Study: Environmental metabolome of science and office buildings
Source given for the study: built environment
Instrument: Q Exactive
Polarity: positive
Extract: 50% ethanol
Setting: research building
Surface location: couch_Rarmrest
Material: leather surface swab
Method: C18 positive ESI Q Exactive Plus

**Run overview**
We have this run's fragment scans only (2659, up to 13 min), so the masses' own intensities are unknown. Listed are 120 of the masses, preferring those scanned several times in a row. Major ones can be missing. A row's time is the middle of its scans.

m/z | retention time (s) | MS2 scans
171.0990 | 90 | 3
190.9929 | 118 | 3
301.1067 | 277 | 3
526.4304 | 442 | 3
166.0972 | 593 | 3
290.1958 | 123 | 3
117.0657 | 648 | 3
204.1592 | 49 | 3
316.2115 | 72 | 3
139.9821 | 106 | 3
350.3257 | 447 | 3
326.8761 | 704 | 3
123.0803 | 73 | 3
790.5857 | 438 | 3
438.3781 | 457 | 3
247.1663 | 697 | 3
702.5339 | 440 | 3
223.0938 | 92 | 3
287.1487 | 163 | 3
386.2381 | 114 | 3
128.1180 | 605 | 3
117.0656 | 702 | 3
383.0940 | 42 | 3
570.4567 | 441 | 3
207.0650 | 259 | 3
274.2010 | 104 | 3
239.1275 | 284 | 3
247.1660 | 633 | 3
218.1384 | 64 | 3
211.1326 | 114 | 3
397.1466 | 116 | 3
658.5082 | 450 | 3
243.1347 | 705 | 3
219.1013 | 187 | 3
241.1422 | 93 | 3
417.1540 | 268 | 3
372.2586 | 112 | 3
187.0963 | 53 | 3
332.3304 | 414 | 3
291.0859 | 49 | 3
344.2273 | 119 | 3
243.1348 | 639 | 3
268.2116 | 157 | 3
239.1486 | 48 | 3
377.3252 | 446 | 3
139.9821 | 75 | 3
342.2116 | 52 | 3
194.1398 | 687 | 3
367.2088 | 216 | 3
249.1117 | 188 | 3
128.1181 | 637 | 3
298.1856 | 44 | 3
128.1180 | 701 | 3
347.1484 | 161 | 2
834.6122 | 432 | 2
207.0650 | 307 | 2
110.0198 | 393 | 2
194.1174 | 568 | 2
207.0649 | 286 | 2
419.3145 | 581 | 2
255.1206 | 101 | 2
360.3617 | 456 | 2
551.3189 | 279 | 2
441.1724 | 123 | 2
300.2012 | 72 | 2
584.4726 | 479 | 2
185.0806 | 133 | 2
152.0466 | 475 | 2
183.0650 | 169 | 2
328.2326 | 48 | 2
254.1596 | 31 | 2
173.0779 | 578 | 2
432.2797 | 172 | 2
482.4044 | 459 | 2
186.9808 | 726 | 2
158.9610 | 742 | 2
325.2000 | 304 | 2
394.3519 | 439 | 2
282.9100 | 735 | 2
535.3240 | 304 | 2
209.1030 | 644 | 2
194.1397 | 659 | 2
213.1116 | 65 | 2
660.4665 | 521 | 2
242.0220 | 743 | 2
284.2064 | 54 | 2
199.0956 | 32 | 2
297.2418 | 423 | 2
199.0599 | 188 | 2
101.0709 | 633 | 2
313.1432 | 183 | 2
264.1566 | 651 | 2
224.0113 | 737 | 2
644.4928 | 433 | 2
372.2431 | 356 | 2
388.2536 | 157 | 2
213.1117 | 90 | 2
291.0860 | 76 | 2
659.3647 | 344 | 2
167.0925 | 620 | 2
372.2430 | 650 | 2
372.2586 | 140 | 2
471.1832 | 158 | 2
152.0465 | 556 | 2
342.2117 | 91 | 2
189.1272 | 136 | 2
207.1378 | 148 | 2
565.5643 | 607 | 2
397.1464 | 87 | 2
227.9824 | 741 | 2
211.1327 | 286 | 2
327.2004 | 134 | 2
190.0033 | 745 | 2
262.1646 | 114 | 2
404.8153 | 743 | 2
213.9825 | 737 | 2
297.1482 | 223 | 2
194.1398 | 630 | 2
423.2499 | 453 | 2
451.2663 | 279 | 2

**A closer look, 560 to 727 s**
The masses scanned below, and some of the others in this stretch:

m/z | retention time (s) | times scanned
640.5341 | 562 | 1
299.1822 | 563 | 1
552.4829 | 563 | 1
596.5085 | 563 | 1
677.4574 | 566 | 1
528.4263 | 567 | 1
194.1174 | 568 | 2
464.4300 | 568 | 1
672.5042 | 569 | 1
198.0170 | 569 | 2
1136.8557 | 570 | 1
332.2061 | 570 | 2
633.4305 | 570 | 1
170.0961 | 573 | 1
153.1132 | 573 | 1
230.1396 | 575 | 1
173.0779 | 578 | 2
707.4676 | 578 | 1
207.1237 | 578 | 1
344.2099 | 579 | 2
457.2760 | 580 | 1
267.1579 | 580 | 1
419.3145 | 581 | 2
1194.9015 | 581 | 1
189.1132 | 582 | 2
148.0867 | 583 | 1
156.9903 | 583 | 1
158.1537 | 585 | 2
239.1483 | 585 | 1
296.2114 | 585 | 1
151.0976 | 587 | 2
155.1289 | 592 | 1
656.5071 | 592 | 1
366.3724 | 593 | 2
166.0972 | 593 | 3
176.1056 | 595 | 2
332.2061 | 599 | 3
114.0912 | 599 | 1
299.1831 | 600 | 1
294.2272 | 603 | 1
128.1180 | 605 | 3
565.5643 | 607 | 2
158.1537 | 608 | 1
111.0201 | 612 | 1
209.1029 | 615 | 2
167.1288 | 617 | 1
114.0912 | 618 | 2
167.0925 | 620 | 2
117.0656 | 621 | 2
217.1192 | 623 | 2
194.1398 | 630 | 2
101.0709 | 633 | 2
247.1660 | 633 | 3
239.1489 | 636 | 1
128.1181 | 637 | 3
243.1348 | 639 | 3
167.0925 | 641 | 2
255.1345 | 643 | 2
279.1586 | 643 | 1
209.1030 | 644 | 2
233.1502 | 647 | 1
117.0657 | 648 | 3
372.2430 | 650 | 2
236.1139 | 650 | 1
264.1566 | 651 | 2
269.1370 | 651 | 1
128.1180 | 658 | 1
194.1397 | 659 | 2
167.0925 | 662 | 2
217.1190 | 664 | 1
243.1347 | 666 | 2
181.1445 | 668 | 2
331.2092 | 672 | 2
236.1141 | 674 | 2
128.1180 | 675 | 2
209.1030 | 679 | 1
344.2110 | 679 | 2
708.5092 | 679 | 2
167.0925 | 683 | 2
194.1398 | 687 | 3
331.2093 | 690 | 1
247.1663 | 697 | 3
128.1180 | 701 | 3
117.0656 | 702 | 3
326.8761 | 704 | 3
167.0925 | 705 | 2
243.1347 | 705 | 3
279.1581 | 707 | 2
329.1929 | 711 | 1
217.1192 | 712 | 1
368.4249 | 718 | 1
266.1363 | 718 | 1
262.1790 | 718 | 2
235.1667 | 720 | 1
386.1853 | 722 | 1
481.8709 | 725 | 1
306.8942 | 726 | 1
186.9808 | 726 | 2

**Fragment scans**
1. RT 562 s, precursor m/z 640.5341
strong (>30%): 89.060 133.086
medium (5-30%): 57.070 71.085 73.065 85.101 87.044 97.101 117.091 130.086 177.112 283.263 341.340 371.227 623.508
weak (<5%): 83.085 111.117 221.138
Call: [M+NH4]+ of C34H70O9; a weak lead is CCCCCCCCCCCCCCCCCCOCCOCCOCCOCCOCCOCCOCCOCCO or something close to it.
Annotated peaks:
- 57.070 = C4H9+
- 71.085 = C5H11+
- 73.065 = C4H9O+
- 83.085 = C6H11+
- 85.101 = C6H13+
- 87.044 = C4H7O2+
- 97.101 = C7H13+
- 111.117 = C8H15+
- 117.091 = C6H13O2+
- 283.263 = C18H35O2+
- 341.340 = C22H45O2+
- 371.227 = C16H35O9+
- 623.508 = C34H71O9+ (loss of NH3)

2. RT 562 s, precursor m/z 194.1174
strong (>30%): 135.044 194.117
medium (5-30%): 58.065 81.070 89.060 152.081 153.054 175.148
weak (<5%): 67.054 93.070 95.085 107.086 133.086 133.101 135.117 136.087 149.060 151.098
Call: Ion C11H16NO2+, likely [M+H]+ of C11H15NO2; structure open.
Annotated peaks:
- 58.065 = C3H8N+ (loss of C8H8O2)
- 67.054 = C5H7+ (loss of C6H9NO2)
- 81.070 = C6H9+ (loss of C5H7NO2)
- 93.070 = C7H9+ (loss of C4H7NO2)
- 95.085 = C7H11+ (loss of C4H5NO2)
- 107.086 = C8H11+ (loss of C3H5NO2)
- 133.101 = C10H13+ (loss of CH3NO2)
- 135.044 = C8H7O2+ (loss of C3H9N)
- 135.117 = C10H15+ (loss of CHNO2)
- 149.060 = C9H9O2+ (loss of C2H7N)
- 194.117 = C11H16NO2+ precursor

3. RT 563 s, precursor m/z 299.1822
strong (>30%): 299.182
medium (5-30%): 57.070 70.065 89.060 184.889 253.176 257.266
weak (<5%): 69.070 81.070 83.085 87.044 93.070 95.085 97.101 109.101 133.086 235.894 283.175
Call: Neutral losses: CH2O2 to 253.176. By mass alone: 133.086 C6H13O3+, 109.101 C8H13+, 97.101 C7H13+, 95.085 C7H11+, 93.070 C7H9+, 89.060 C4H9O2+, 87.044 C4H7O2+, 83.085 C6H11+, 81.070 C6H9+, 70.065 C4H8N+, 69.070 C5H9+, 57.070 C4H9+. Possible markers: 133.086 (polyethylene glycol unit), 89.060 (polyethylene glycol unit), 70.065 (proline immonium). No formula scored well. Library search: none.

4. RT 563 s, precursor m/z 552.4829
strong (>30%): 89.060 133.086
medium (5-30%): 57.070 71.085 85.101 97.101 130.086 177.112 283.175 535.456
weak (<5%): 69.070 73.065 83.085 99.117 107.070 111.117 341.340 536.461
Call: [M+NH4]+ of C30H62O7; a weak lead is CCCCCCCCCCCCCCCCCCOCCOCCOCCOCCOCCOCCO or something close to it. Likely class: Organooxygen compounds.
Annotated peaks:
- 57.070 = C4H9+
- 71.085 = C5H11+
- 73.065 = C4H9O+
- 83.085 = C6H11+
- 85.101 = C6H13+
- 97.101 = C7H13+
- 283.175 = C12H27O7+
- 535.456 = C30H63O7+ (loss of NH3)

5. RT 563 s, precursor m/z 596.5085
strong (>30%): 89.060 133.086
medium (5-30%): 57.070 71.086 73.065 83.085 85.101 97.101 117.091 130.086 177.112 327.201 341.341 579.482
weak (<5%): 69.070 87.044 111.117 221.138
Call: [M+NH4]+ of C32H66O8; a weak lead is CCCCCCCCCCCCCCCCCCOCCOCCOCCOCCOCCOCCOCCO or something close to it. Likely class: Organooxygen compounds.
Annotated peaks:
- 57.070 = C4H9+
- 71.086 = C5H11+
- 73.065 = C4H9O+
- 83.085 = C6H11+
- 85.101 = C6H13+
- 87.044 = C4H7O2+
- 97.101 = C7H13+
- 111.117 = C8H15+
- 117.091 = C6H13O2+
- 327.201 = C14H31O8+
- 579.482 = C32H67O8+ (loss of NH3)

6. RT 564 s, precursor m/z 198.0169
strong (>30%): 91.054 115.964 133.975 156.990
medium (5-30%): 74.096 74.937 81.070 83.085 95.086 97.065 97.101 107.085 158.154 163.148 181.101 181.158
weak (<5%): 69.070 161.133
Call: No formula scored well. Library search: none.

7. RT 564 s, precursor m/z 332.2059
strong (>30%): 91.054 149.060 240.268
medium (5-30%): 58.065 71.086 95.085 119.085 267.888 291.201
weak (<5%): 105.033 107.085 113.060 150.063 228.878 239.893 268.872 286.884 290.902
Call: Ion formula probably C16H30NO6+. The call may need more than this one scan.
Annotated peaks:
- 58.065 = C3H8N+
- 71.086 = C5H11+
- 91.054 = C7H7+
- 95.085 = C7H11+
- 105.033 = C7H5O+
- 107.085 = C8H11+
- 119.085 = C9H11+
- 149.060 = C9H9O2+

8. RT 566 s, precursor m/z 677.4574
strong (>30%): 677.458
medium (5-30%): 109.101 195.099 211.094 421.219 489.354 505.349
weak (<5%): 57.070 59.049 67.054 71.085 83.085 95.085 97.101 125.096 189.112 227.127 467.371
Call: Ion formula probably C37H66NaO9+.
Annotated peaks:
- 57.070 = C4H9+
- 59.049 = C3H7O+
- 67.054 = C5H7+
- 71.085 = C5H11+
- 83.085 = C6H11+
- 95.085 = C7H11+
- 97.101 = C7H13+
- 109.101 = C8H13+
- 125.096 = C8H13O+
- 189.112 = C9H17O4+
- 195.099 = C9H16NaO3+
- 211.094 = C9H16NaO4+
- 227.127 = C12H19O4+
- 421.219 = C21H34NaO7+
- 489.354 = C28H50NaO5+ (loss of C9H16O4)
- 505.349 = C28H50NaO6+ (loss of C9H16O3)
- 677.458 = C37H66NaO9+ precursor

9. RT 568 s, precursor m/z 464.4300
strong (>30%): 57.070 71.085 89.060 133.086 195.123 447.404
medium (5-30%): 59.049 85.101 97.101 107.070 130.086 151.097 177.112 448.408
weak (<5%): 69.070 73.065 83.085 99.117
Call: [M+NH4]+ of C26H54O5; a weak lead is 2-[2-[2-(2-octadecoxyethoxy)ethoxy]ethoxy]ethanol, CCCCCCCCCCCCCCCCCCOCCOCCOCCOCCO or something close to it. Likely class: Organooxygen compounds.
Annotated peaks:
- 57.070 = C4H9+
- 59.049 = C3H7O+
- 71.085 = C5H11+
- 85.101 = C6H13+
- 97.101 = C7H13+
- 107.070 = C4H11O3+
- 151.097 = C6H15O4+
- 195.123 = C8H19O5+
- 447.404 = C26H55O5+ (loss of NH3)

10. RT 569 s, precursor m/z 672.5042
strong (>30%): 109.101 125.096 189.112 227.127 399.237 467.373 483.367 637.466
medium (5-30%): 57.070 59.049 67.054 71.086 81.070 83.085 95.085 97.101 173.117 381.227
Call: Ion formula probably C37H70NO9+.
Annotated peaks:
- 57.070 = C4H9+
- 59.049 = C3H7O+
- 67.054 = C5H7+
- 71.086 = C5H11+
- 81.070 = C6H9+
- 83.085 = C6H11+
- 95.085 = C7H11+
- 97.101 = C7H13+
- 109.101 = C8H13+
- 125.096 = C8H13O+
- 173.117 = C9H17O3+
- 189.112 = C9H17O4+
- 227.127 = C12H19O4+
- 399.237 = C21H35O7+
- 467.373 = C28H51O5+
- 483.367 = C28H51O6+ (loss of C9H19NO3)
- 637.466 = C37H65O8+ (loss of H2O + NH3)

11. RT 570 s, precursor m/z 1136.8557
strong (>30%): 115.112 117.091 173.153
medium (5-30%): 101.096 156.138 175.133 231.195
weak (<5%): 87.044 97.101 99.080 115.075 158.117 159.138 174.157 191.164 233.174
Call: By mass alone: 173.153 C10H21O2+, 156.138 C9H18NO+, 117.091 C6H13O2+, 115.112 C7H15O+, 101.096 C6H13O+. No formula scored well. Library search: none.

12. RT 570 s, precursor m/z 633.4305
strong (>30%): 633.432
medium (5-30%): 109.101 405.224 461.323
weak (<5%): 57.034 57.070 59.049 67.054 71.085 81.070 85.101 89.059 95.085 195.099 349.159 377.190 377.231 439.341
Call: Ion formula probably C35H62NaO8+. This ion alone may not settle the call.
Annotated peaks:
- 57.034 = C3H5O+
- 57.070 = C4H9+
- 59.049 = C3H7O+
- 67.054 = C5H7+
- 71.085 = C5H11+
- 81.070 = C6H9+
- 85.101 = C6H13+
- 95.085 = C7H11+
- 109.101 = C8H13+
- 195.099 = C9H16NaO3+
- 377.231 = C22H33O5+
- 405.224 = C21H34NaO6+
- 439.341 = C26H47O5+ (loss of C9H15NaO3)
- 461.323 = C26H46NaO5+ (loss of C9H16O3)
- 633.432 = C35H62NaO8+ precursor

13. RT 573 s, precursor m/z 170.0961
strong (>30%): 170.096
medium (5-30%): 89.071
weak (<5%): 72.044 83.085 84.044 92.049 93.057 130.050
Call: The ion is C12H12N+. Possibly formed in the source.

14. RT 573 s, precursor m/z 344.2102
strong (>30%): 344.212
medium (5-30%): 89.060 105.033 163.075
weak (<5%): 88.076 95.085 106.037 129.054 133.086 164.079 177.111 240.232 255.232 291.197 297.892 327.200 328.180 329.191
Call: By mass alone: 133.086 C6H13O3+, 89.060 C4H9O2+. Possible markers: 133.086 (polyethylene glycol unit), 89.060 (polyethylene glycol unit). No formula scored well. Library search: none.

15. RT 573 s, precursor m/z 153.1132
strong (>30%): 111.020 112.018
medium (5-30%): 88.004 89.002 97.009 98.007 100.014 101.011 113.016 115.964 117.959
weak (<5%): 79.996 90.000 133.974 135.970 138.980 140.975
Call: The ion is C7H13N4+. A better scan would help confirm this. Much of the strong signal is not assigned to this ion.

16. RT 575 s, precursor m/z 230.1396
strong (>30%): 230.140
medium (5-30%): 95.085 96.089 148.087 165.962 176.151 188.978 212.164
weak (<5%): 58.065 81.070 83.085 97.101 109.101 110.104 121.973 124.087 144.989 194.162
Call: The ion is C12H16N5+. A better scan would help confirm this.

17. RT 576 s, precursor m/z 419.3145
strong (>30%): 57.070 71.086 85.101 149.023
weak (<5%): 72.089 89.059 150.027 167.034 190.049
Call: Ion C26H43O4+, likely [M+H]+ of C26H42O4; structure open. Likely class: Benzene and substituted derivatives.
Annotated peaks:
- 57.070 = C4H9+
- 71.086 = C5H11+
- 85.101 = C6H13+
- 149.023 = C8H5O3+
- 167.034 = C8H7O4+

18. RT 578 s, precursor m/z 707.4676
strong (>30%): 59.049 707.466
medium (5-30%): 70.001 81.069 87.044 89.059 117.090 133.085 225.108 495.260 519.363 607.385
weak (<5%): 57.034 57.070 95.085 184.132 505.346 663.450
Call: Ion C38H68NaO10+, likely [M+Na]+ of C38H68O10; structure open. A better scan would help confirm this.
Annotated peaks:
- 57.034 = C3H5O+
- 57.070 = C4H9+
- 59.049 = C3H7O+
- 81.069 = C6H9+
- 87.044 = C4H7O2+
- 95.085 = C7H11+
- 117.090 = C6H13O2+
- 519.363 = C29H52NaO6+ (loss of C9H16O4)
- 707.466 = C38H68NaO10+ precursor

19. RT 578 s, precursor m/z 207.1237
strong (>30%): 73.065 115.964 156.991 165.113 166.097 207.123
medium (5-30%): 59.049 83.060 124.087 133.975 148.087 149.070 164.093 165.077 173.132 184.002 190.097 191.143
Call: Ion formula probably C10H15N4O+.
Annotated peaks:
- 59.049 = C3H7O+ (loss of C7H8N4)
- 73.065 = C4H9O+ (loss of C6H6N4)
- 83.060 = C4H7N2+ (loss of C6H8N2O)
- 124.087 = C6H10N3+ (loss of C4H5NO)
- 148.087 = C8H10N3+ (loss of C2H5NO)
- 149.070 = C8H9N2O+ (loss of C2H6N2)
- 165.077 = C7H9N4O+ (loss of C3H6)
- 165.113 = C8H13N4+ (loss of C2H2O)
- 166.097 = C8H12N3O+ (loss of C2H3N)
- 190.097 = C10H12N3O+ (loss of NH3)
- 207.123 = C10H15N4O+ precursor

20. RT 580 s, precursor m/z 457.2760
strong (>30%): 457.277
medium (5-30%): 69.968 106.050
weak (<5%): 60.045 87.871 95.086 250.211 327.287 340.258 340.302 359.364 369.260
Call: Ion formula probably C28H41O3S+. A better scan would help confirm this.

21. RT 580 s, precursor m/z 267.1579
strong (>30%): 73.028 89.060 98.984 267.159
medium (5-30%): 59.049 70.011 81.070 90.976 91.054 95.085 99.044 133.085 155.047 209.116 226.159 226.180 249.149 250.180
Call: By mass alone: 133.085 C6H13O3+, 99.044 C5H7O2+, 95.085 C7H11+, 91.054 C7H7+, 89.060 C4H9O2+, 81.070 C6H9+, 73.028 C3H5O2+, 59.049 C3H7O+. Possible markers: 91.054 (benzyl or tropylium), 89.060 (polyethylene glycol unit). No formula scored well. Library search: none.

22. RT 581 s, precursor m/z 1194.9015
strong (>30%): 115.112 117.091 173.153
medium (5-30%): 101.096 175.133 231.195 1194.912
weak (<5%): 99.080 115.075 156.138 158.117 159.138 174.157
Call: By mass alone: 173.153 C10H21O2+, 117.091 C6H13O2+, 115.112 C7H15O+, 101.096 C6H13O+. No formula scored well. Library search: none.

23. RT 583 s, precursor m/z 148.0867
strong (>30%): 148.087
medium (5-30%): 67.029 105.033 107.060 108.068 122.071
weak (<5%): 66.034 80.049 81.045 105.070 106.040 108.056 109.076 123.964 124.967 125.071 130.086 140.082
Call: Ion formula probably C8H10N3+.
Annotated peaks:
- 66.034 = C4H4N+ (loss of C4H6N2)
- 67.029 = C3H3N2+ (loss of C5H7N)
- 81.045 = C4H5N2+ (loss of C4H5N)
- 106.040 = C5H4N3+ (loss of C3H6)
- 107.060 = C6H7N2+ (loss of C2H3N)
- 108.056 = C5H6N3+ (loss of C3H4)
- 108.068 = C6H8N2+•
- 122.071 = C6H8N3+ (loss of C2H2)
- 148.087 = C8H10N3+ precursor

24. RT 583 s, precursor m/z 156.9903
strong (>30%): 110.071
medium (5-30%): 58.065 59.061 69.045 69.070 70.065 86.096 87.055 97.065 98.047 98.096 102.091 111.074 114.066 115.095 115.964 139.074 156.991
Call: No formula scored well. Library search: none.

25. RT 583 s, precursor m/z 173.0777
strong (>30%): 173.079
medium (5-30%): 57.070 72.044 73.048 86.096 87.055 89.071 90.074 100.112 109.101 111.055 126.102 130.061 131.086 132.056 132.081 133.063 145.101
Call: By mass alone: 111.055 C5H7N2O+, 57.070 C4H9+. No formula scored well. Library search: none.

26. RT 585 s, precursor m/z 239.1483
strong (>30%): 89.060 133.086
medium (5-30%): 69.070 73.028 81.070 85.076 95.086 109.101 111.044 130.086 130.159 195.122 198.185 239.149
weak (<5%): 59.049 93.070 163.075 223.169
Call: Ion C10H23O6+, likely [M+H]+ of C10H22O6; structure open.
Ranked candidates for C10H22O6 [M+H]+:
- 43% pentaethylene glycol, OCCOCCOCCOCCOCCO
- 4% 4-[2-[2-(2-hydroxyethoxy)ethoxy]ethoxy]butane-1,3-diol, OCCOCCOCCOCC(O)CCO
- 53% other
Annotated peaks:
- 59.049 = C3H7O+ (loss of C7H16O5)
- 69.070 = C5H9+
- 73.028 = C3H5O2+
- 81.070 = C6H9+
- 89.060 = C4H9O2+ (loss of C6H14O4)
- 93.070 = C7H9+
- 95.086 = C7H11+
- 109.101 = C8H13+
- 111.044 = C6H7O2+
- 133.086 = C6H13O3+ (loss of C4H10O3)
- 195.122 = C8H19O5+ (loss of C2H4O)
- 239.149 = C10H23O6+ precursor

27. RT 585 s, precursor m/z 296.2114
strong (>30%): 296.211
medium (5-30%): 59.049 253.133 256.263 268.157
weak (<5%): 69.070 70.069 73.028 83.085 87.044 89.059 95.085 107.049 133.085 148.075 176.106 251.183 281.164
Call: By mass alone: 95.085 C7H11+, 89.059 C4H9O2+, 87.044 C4H7O2+, 83.085 C6H11+, 73.028 C3H5O2+, 69.070 C5H9+, 59.049 C3H7O+. Possible markers: 89.059 (polyethylene glycol unit). No formula scored well. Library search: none.

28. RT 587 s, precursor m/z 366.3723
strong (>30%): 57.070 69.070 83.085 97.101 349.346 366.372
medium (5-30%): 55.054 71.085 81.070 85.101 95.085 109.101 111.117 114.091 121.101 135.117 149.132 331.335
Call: Ion C24H48NO+, likely [M+H]+ of C24H47NO; structure open. Likely class: Fatty Acyls.
Annotated peaks:
- 55.054 = C4H7+
- 57.070 = C4H9+
- 69.070 = C5H9+
- 71.085 = C5H11+
- 81.070 = C6H9+
- 83.085 = C6H11+
- 85.101 = C6H13+
- 95.085 = C7H11+
- 97.101 = C7H13+
- 109.101 = C8H13+
- 111.117 = C8H15+
- 114.091 = C6H12NO+
- 121.101 = C9H13+
- 135.117 = C10H15+
- 149.132 = C11H17+
- 331.335 = C24H43+ (loss of H2O + NH3)
- 349.346 = C24H45O+ (loss of NH3)
- 366.372 = C24H48NO+ precursor

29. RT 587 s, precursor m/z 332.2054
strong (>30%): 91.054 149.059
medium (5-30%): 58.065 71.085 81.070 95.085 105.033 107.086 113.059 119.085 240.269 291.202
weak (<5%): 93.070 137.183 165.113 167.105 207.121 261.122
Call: By mass alone: 119.085 C9H11+, 107.086 C8H11+, 95.085 C7H11+, 91.054 C7H7+, 81.070 C6H9+, 71.085 C5H11+, 58.065 C3H8N+. Possible markers: 91.054 (benzyl or tropylium). No formula scored well. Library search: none.

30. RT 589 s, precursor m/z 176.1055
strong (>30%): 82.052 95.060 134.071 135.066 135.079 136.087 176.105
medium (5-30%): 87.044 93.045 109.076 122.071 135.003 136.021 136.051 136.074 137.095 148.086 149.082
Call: By mass alone: 149.082 C7H9N4+, 148.086 C8H10N3+, 136.087 C7H10N3+, 135.066 C6H7N4+, 134.071 C7H8N3+, 122.071 C6H8N3+, 109.076 C6H9N2+. No formula scored well. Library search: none.

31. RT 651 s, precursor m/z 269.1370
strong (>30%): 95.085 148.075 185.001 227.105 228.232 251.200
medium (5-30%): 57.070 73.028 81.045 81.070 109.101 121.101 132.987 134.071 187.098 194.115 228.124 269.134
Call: By mass alone: 134.071 C7H8N3+, 121.101 C9H13+, 109.101 C8H13+, 95.085 C7H11+, 81.070 C6H9+, 81.045 C4H5N2+, 73.028 C3H5O2+, 57.070 C4H9+. No formula scored well. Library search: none.

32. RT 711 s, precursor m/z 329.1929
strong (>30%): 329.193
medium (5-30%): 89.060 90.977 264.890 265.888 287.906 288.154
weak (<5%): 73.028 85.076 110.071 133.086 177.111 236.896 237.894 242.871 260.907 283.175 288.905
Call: By mass alone: 133.086 C6H13O3+, 110.071 C5H8N3+, 89.060 C4H9O2+, 85.076 C4H9N2+, 73.028 C3H5O2+. Possible markers: 133.086 (polyethylene glycol unit), 89.060 (polyethylene glycol unit). No formula scored well. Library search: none.

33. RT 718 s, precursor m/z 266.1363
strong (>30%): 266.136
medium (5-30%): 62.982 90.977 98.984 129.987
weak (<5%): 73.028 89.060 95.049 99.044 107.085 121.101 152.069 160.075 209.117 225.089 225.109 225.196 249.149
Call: By mass alone: 121.101 C9H13+, 107.085 C8H11+, 99.044 C5H7O2+, 95.049 C6H7O+, 89.060 C4H9O2+, 73.028 C3H5O2+. Possible markers: 89.060 (polyethylene glycol unit). No formula scored well. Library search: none.

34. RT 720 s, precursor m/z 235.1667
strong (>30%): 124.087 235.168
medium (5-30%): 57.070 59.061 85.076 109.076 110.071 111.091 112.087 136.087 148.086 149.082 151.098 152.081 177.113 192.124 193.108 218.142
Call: Candidate ion formulas, none certain: C11H19N6+ 0.68. Under C11H19N6+: peaks explained: 192.124 C9H14N5+, 151.098 C7H11N4+, 149.082 C7H9N4+, 148.086 C8H10N3+, 136.087 C7H10N3+, 124.087 C6H10N3+, 112.087 C5H10N3+, 111.091 C6H11N2+, 110.071 C5H8N3+, 109.076 C6H9N2+, 85.076 C4H9N2+, 59.061 C2H7N2+, 57.070 C4H9+. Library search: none.

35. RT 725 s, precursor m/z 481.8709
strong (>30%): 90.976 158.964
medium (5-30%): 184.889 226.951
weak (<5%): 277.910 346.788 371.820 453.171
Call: Likely inorganic or metal-containing ion.

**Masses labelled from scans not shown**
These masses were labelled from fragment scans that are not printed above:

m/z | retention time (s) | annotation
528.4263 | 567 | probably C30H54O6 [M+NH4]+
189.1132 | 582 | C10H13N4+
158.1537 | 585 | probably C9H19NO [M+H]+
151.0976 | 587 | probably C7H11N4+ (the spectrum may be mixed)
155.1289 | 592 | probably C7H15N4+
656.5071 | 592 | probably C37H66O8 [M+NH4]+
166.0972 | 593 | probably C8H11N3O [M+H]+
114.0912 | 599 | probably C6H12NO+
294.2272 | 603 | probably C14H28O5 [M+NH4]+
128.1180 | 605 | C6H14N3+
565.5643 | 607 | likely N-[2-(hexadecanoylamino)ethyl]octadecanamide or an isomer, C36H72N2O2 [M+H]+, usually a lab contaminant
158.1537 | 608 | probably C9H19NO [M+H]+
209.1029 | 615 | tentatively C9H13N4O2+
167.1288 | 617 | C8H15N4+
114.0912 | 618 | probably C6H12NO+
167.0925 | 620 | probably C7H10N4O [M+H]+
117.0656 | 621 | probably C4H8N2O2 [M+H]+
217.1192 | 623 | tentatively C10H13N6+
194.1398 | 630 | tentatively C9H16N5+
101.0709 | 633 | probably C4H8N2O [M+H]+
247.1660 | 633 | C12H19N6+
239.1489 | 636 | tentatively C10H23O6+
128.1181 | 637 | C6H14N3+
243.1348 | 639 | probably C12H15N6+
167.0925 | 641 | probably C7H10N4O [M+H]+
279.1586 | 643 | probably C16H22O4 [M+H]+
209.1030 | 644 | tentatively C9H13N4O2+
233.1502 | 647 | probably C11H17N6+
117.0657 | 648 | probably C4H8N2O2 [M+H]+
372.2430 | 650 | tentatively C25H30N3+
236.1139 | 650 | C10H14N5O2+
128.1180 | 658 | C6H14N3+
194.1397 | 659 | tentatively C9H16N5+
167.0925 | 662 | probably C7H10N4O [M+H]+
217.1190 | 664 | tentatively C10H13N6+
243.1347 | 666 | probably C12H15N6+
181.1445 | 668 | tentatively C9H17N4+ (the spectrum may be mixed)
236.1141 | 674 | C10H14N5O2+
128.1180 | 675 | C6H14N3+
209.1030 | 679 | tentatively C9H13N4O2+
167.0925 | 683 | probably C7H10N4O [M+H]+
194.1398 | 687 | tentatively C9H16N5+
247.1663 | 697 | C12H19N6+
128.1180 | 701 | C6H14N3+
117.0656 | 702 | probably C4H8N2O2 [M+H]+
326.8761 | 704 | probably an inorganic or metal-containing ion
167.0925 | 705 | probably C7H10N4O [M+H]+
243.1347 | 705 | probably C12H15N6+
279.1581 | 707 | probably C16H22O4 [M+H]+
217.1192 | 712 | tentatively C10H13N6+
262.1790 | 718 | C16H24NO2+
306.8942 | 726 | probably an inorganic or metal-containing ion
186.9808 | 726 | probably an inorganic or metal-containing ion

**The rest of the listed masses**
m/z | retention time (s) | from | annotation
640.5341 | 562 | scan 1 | tentatively CCCCCCCCCCCCCCCCCCOCCOCCOCCOCCOCCOCCOCCOCCO or an isomer, C34H70O9 [M+NH4]+, usually a lab contaminant
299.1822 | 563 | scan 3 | unknown
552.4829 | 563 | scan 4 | tentatively CCCCCCCCCCCCCCCCCCOCCOCCOCCOCCOCCOCCO or an isomer, C30H62O7 [M+NH4]+, usually a lab contaminant
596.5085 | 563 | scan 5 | tentatively CCCCCCCCCCCCCCCCCCOCCOCCOCCOCCOCCOCCOCCO or an isomer, C32H66O8 [M+NH4]+, usually a lab contaminant
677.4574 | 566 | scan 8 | tentatively C37H66NaO9+
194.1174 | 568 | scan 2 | probably C11H15NO2 [M+H]+
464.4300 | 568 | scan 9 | tentatively 2-[2-[2-(2-octadecoxyethoxy)ethoxy]ethoxy]ethanol or an isomer, C26H54O5 [M+NH4]+, usually a lab contaminant
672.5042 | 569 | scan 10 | tentatively C37H70NO9+
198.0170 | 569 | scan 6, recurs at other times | unknown (perhaps background, or a peak's tail)
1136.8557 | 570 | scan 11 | unknown
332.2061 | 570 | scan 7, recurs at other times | tentatively C16H30NO6+ (perhaps background, or a peak's tail)
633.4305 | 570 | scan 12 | tentatively C35H62NaO8+
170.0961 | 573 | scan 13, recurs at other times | probably C12H12N+ (perhaps background, or a peak's tail)
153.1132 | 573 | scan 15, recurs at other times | probably C7H13N4+ (the spectrum may be mixed) (perhaps background, or a peak's tail)
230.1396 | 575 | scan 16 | probably C12H16N5+
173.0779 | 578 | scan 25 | unknown
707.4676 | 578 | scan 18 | probably C38H68O10 [M+Na]+
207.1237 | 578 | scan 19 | tentatively C10H15N4O+
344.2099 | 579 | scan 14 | unknown
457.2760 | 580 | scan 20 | tentatively C28H41O3S+
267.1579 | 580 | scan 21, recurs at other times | unknown (perhaps background, or a peak's tail)
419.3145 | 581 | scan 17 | probably C26H42O4 [M+H]+
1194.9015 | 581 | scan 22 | unknown
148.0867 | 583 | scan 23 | tentatively C8H10N3+
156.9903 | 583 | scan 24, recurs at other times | unknown (perhaps background, or a peak's tail)
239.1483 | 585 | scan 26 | probably C10H22O6 [M+H]+
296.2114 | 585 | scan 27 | unknown
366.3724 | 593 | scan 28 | probably C24H47NO [M+H]+
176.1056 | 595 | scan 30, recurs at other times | unknown (perhaps background, or a peak's tail)
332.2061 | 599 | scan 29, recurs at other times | unknown (perhaps background, or a peak's tail)
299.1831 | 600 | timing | probably [M+Na]+ of the molecule that gives 294.2272 (C14H28O5)
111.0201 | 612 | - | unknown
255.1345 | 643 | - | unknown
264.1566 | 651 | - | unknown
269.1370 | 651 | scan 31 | unknown
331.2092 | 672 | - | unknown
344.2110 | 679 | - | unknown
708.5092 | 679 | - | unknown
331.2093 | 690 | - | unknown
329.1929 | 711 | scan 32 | unknown
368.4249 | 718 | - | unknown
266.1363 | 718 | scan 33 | unknown
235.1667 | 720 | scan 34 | unknown
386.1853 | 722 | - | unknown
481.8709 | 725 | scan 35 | probably an inorganic or metal-containing ion

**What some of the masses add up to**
- At 603 s, 2 masses probably come from one molecule, C14H28O5: 294.2272 [M+NH4]+ and 299.1831 [M+Na]+.